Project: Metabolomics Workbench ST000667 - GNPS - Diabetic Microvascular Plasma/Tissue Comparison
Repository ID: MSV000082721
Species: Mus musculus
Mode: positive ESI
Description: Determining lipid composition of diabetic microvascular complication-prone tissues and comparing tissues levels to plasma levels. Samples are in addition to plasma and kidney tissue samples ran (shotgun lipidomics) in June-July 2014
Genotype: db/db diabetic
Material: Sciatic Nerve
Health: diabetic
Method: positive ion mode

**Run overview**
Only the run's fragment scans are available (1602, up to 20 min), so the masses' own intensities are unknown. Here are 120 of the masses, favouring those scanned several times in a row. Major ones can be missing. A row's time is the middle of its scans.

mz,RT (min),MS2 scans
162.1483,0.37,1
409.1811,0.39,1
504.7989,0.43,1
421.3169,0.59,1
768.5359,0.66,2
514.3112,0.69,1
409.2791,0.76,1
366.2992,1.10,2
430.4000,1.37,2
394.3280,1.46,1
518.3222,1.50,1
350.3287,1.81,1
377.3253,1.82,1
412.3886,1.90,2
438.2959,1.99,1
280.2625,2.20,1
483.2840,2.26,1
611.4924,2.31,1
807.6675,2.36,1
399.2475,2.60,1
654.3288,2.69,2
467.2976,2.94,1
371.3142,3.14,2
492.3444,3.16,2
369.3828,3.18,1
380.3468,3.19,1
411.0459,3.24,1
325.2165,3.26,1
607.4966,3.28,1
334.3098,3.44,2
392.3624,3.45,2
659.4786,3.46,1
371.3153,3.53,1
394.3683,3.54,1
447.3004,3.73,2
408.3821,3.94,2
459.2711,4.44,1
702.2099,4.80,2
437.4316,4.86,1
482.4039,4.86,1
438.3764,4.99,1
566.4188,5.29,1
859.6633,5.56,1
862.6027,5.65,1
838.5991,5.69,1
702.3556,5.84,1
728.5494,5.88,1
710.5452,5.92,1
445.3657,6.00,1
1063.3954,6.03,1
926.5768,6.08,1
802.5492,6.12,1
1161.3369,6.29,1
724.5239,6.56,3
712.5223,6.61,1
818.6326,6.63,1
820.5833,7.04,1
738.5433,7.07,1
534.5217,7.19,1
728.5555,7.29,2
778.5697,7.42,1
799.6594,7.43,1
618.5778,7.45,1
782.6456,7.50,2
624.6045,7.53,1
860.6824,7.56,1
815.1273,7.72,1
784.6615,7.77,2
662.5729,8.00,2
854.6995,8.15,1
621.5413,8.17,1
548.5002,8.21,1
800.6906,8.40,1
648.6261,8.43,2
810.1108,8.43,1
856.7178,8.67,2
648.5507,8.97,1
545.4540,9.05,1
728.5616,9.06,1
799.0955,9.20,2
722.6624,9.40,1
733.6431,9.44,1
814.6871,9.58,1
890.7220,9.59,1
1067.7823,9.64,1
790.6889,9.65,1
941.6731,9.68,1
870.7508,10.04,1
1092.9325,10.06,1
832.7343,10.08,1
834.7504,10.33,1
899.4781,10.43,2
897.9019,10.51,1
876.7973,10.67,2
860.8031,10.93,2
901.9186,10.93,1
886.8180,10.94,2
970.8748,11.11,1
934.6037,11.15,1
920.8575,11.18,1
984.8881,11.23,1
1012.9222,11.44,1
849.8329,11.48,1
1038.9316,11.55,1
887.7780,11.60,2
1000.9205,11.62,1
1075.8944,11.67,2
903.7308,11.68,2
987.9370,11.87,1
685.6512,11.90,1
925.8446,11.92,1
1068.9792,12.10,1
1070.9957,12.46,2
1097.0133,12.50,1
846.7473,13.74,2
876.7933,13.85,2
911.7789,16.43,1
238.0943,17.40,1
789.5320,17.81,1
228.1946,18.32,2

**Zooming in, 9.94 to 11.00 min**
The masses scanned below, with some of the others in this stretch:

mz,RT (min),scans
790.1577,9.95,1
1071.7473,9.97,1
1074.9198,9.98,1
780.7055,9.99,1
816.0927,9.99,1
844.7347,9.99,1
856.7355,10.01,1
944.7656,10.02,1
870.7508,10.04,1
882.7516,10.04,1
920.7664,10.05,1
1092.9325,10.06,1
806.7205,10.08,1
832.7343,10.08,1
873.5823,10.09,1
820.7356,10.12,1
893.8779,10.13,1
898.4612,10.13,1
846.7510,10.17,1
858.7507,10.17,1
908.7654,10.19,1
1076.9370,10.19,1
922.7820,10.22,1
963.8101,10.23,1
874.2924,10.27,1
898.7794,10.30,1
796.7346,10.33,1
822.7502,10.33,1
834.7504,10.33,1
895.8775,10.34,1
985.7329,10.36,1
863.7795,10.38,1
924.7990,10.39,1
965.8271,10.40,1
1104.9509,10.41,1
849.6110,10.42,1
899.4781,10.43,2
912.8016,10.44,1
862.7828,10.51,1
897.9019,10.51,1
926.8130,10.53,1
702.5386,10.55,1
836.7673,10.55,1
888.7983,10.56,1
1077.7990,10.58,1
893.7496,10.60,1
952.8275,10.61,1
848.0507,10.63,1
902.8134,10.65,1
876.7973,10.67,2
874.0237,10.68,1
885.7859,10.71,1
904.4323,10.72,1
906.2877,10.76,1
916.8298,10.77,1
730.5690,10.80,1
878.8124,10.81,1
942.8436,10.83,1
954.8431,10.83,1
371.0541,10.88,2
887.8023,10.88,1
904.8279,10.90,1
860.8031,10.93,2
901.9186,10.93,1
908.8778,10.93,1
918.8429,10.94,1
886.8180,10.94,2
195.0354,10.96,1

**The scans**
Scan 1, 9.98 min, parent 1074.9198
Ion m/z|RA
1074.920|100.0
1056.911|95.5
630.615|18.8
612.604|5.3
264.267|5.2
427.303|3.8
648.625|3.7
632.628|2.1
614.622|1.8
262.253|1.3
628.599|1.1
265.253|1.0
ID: Likely formula C66H123NO9 ([M+H]+, ion C66H124NO9+).
Structure candidates for C66H123NO9 [M+H]+, most likely first: CCCCCCC=CCCCCCCCCCC(=O)OC1C(OCC(NC(=O)CCCCCCCCCCCCCC=CCCCCCCCC)C(O)C=CCCCCCCCCCCCCC)OC(CO)C(O)C1O (in silico) 0.17 | something else 0.83

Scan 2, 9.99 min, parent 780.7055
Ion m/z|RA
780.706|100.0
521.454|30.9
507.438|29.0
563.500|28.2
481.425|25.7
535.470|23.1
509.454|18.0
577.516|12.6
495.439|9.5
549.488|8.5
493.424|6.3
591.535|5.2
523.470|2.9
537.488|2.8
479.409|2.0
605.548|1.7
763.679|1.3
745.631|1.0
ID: triacylglycerol; TG 45:1; C48H90O6; [M+NH4]+.

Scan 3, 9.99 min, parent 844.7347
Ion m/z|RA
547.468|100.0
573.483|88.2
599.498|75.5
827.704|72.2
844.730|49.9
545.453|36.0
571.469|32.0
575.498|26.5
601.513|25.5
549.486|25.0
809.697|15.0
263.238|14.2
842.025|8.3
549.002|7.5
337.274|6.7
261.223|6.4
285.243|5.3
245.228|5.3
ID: Ion formula C53H98NO6+; adduct and structure open. This scan alone may not settle the call.

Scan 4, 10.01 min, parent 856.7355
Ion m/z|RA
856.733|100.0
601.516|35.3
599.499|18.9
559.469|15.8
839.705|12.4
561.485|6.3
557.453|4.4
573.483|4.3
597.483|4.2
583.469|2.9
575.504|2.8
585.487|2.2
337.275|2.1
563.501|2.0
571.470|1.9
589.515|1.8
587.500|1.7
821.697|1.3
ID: Ion formula C54H98NO6+; adduct and structure open.

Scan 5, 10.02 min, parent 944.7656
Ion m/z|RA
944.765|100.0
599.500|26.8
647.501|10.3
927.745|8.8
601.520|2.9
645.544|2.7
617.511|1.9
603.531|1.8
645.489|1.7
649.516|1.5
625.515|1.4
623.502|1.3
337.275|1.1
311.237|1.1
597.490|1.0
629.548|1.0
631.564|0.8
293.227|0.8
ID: [M+NH4]+ of TG 58:10, C61H98O6 (rule-based lipid annotation).

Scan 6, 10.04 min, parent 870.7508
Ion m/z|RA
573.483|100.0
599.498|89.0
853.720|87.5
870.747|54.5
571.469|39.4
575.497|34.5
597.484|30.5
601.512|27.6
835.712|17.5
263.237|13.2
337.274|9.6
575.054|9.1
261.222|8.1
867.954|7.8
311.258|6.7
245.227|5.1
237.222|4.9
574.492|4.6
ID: Level 4: C55H100NO6+.

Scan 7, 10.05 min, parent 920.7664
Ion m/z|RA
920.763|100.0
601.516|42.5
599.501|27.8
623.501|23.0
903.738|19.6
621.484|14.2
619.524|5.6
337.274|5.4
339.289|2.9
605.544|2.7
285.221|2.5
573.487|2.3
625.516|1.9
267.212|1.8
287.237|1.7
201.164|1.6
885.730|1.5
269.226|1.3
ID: Precursor ion composition C59H102NO6+; no structure assigned.

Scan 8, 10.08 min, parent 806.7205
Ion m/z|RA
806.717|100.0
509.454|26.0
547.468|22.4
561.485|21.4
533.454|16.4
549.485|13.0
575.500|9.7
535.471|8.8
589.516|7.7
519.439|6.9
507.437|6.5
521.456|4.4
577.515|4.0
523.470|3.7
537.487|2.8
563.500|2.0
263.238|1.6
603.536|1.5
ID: Level 3: TG 47:2 | C50H92O6 | [M+NH4]+. Only the total of carbons and double bonds is known.

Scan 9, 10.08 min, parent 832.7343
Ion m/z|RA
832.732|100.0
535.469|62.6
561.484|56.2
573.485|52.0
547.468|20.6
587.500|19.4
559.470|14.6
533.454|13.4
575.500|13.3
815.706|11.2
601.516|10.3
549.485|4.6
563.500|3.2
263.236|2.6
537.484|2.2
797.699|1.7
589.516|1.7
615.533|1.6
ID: Level 3: TG 49:3 | C52H94O6 | [M+NH4]+.

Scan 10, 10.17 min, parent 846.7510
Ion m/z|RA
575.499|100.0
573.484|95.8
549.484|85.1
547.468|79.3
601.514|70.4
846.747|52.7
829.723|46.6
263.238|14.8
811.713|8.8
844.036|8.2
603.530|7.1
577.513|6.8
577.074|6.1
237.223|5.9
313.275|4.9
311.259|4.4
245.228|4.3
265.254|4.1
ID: Level 3: TG 50:3 | C53H96O6 | [M+NH4]+.

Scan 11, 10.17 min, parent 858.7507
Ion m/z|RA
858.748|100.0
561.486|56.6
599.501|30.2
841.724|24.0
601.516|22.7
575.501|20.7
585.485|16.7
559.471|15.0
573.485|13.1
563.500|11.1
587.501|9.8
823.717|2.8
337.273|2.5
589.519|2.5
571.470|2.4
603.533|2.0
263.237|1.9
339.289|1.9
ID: [M+NH4]+ of TG 51:4, C54H96O6 (rule-based lipid annotation).

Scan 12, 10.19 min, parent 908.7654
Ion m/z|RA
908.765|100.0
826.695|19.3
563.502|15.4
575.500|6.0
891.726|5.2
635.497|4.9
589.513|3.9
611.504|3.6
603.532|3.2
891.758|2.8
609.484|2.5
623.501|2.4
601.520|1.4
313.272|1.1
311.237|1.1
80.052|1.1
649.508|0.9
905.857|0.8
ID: Ion formula C58H102NO6+; adduct and structure open.

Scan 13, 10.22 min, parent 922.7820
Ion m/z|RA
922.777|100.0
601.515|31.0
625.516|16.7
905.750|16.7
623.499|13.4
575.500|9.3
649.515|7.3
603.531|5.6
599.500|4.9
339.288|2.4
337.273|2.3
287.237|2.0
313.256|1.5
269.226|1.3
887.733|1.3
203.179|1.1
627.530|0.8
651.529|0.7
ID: Level 4: C59H104NO6+.

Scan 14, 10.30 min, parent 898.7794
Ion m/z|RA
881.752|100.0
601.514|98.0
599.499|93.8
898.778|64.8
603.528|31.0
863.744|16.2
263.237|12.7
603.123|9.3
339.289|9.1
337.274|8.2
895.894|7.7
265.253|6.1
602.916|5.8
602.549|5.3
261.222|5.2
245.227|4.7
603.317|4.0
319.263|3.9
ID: Precursor ion composition C57H104NO6+; no structure assigned.

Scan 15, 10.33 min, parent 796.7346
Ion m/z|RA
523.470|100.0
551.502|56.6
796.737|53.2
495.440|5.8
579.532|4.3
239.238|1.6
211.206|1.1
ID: Level 3: TG 46:0 | C49H94O6 | [M+NH4]+.

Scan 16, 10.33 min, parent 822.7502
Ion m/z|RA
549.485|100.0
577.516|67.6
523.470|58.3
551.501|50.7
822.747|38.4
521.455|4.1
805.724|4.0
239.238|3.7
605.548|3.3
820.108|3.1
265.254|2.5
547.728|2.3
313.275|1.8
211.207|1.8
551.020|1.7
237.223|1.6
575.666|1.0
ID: [M+NH4]+ of TG 48:1, C51H96O6 (rule-based lipid annotation).

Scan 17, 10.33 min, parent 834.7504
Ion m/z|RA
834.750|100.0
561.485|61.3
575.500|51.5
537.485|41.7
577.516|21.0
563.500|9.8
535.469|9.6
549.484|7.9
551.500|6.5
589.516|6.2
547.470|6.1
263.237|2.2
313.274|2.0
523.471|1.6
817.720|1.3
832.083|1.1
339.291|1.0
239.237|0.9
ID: Lipid: TG 49:2 (C52H96O6, [M+NH4]+).

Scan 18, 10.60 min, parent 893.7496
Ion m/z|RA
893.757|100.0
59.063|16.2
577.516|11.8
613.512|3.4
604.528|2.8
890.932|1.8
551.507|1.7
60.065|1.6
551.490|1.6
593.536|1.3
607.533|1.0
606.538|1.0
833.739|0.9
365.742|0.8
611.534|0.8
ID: Ion formula C56H102NaO6+; adduct and structure open. Another ion of the same compound would help confirm this.

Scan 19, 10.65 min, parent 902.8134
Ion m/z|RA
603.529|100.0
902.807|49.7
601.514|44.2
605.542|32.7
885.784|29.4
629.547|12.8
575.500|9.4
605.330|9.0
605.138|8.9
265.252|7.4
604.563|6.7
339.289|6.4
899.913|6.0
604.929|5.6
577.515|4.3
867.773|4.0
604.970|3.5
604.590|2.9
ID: Ion formula C57H108NO6+; adduct and structure open. Another ion of the same compound would help confirm this.

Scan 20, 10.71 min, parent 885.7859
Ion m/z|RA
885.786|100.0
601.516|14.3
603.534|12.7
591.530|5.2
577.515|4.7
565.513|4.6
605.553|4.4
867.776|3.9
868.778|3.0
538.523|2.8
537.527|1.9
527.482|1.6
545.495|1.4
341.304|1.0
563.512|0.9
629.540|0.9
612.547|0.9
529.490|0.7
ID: Losses from the precursor: H2O to 867.776. Tentative composition C57H105O6+.

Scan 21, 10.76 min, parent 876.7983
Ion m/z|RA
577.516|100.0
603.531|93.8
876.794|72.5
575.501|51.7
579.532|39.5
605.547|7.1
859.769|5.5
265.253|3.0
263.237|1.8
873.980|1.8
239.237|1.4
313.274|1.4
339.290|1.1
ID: Lipid: TG 52:2 (C55H102O6, [M+NH4]+).

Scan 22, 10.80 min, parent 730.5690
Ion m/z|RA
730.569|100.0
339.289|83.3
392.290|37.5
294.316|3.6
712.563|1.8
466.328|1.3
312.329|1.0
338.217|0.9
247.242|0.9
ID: Candidate ion formulas, none certain: C41H81NO7P+, score 0.64; C43H76N3O6+, score 0.08. If right, neutral C41H80NO7P, [M+H]+. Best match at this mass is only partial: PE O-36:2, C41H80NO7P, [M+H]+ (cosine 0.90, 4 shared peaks). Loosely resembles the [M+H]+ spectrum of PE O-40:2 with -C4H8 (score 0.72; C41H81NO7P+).

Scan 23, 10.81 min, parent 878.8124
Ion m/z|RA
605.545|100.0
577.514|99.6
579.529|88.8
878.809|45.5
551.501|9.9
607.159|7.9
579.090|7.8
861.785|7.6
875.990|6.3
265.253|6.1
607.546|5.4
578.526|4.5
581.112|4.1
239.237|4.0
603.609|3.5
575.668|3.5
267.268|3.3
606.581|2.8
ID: Ion formula C55H108NO6+; adduct and structure open. This scan alone may not settle the call.

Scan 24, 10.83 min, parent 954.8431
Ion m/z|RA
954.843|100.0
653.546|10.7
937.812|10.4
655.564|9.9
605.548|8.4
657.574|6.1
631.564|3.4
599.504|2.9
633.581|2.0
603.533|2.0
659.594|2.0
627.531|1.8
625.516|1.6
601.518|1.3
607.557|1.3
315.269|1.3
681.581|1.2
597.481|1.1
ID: Ion formula C61H112NO6+; adduct and structure open. Class: Glycerolipids.

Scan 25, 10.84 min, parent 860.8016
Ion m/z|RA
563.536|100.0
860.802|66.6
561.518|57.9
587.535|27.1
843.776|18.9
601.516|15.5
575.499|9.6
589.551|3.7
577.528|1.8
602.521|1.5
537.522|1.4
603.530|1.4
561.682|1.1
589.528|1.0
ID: Losses from the precursor: NH3 to 843.776. Tentative composition C55H106NO5+. This scan alone may not settle the call.

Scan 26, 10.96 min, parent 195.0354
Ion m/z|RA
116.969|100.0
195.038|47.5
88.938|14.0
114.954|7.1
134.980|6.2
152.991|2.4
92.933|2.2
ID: Reads as inorganic or metal-containing ion.

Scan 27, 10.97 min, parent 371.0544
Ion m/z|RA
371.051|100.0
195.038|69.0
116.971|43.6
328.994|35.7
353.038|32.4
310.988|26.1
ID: Reads as metal adduct ion. This scan alone may not settle the call.

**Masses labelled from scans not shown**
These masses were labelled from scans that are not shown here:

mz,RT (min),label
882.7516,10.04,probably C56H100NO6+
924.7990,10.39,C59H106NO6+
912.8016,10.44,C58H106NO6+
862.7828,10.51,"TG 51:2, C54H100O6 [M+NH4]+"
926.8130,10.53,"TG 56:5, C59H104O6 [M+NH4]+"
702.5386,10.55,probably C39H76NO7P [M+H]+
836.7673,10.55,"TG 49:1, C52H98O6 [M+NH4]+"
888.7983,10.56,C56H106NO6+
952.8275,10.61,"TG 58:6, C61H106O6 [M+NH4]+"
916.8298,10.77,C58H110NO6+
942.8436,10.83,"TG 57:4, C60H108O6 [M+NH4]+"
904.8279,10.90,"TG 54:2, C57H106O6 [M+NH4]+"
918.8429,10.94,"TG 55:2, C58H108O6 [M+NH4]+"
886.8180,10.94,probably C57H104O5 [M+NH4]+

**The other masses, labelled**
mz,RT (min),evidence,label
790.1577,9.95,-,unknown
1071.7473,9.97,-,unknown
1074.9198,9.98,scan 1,probably C66H123NO9 [M+H]+
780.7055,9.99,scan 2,"TG 45:1, C48H90O6 [M+NH4]+"
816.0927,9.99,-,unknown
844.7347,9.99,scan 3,probably C53H98NO6+
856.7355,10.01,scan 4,C54H98NO6+
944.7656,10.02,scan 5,"TG 58:10, C61H98O6 [M+NH4]+"
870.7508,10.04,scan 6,C55H100NO6+
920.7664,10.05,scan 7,C59H102NO6+
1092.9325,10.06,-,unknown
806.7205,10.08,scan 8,"TG 47:2, C50H92O6 [M+NH4]+"
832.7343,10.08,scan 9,"TG 49:3, C52H94O6 [M+NH4]+"
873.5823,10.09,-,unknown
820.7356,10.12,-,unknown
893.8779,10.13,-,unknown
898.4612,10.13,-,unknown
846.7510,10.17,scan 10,"TG 50:3, C53H96O6 [M+NH4]+"
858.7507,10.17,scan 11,"TG 51:4, C54H96O6 [M+NH4]+"
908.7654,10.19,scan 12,C58H102NO6+
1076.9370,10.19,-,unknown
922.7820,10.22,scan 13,C59H104NO6+
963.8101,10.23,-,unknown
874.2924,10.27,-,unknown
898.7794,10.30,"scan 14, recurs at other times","C57H104NO6+ (perhaps background, or a peak's tail)"
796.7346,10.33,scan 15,"TG 46:0, C49H94O6 [M+NH4]+"
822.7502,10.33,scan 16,"TG 48:1, C51H96O6 [M+NH4]+"
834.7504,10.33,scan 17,"TG 49:2, C52H96O6 [M+NH4]+"
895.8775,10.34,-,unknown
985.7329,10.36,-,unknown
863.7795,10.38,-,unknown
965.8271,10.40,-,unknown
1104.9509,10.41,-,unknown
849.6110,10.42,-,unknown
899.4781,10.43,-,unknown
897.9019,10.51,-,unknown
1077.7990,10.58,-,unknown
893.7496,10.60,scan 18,probably C56H102NaO6+
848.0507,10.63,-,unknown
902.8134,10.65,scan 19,probably C57H108NO6+
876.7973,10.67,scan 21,"TG 52:2, C55H102O6 [M+NH4]+"
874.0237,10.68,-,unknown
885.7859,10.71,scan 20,tentatively C57H105O6+
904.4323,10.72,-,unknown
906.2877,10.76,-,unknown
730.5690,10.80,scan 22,unknown
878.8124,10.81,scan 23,probably C55H108NO6+
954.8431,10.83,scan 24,C61H112NO6+
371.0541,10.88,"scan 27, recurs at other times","probably a metal adduct ion (perhaps background, or a peak's tail)"
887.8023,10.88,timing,probably [M+H]+ of the molecule that gives 904.8279 (TG 54:2)
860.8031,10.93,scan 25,tentatively C55H106NO5+
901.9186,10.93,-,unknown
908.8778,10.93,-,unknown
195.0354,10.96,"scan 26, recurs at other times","probably an inorganic or metal-containing ion (perhaps background, or a peak's tail)"

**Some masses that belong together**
- At 10.90 min, 2 masses probably come from one molecule, TG 54:2 (C57H106O6): 904.8279 [M+NH4]+ and 887.8023 [M+H]+.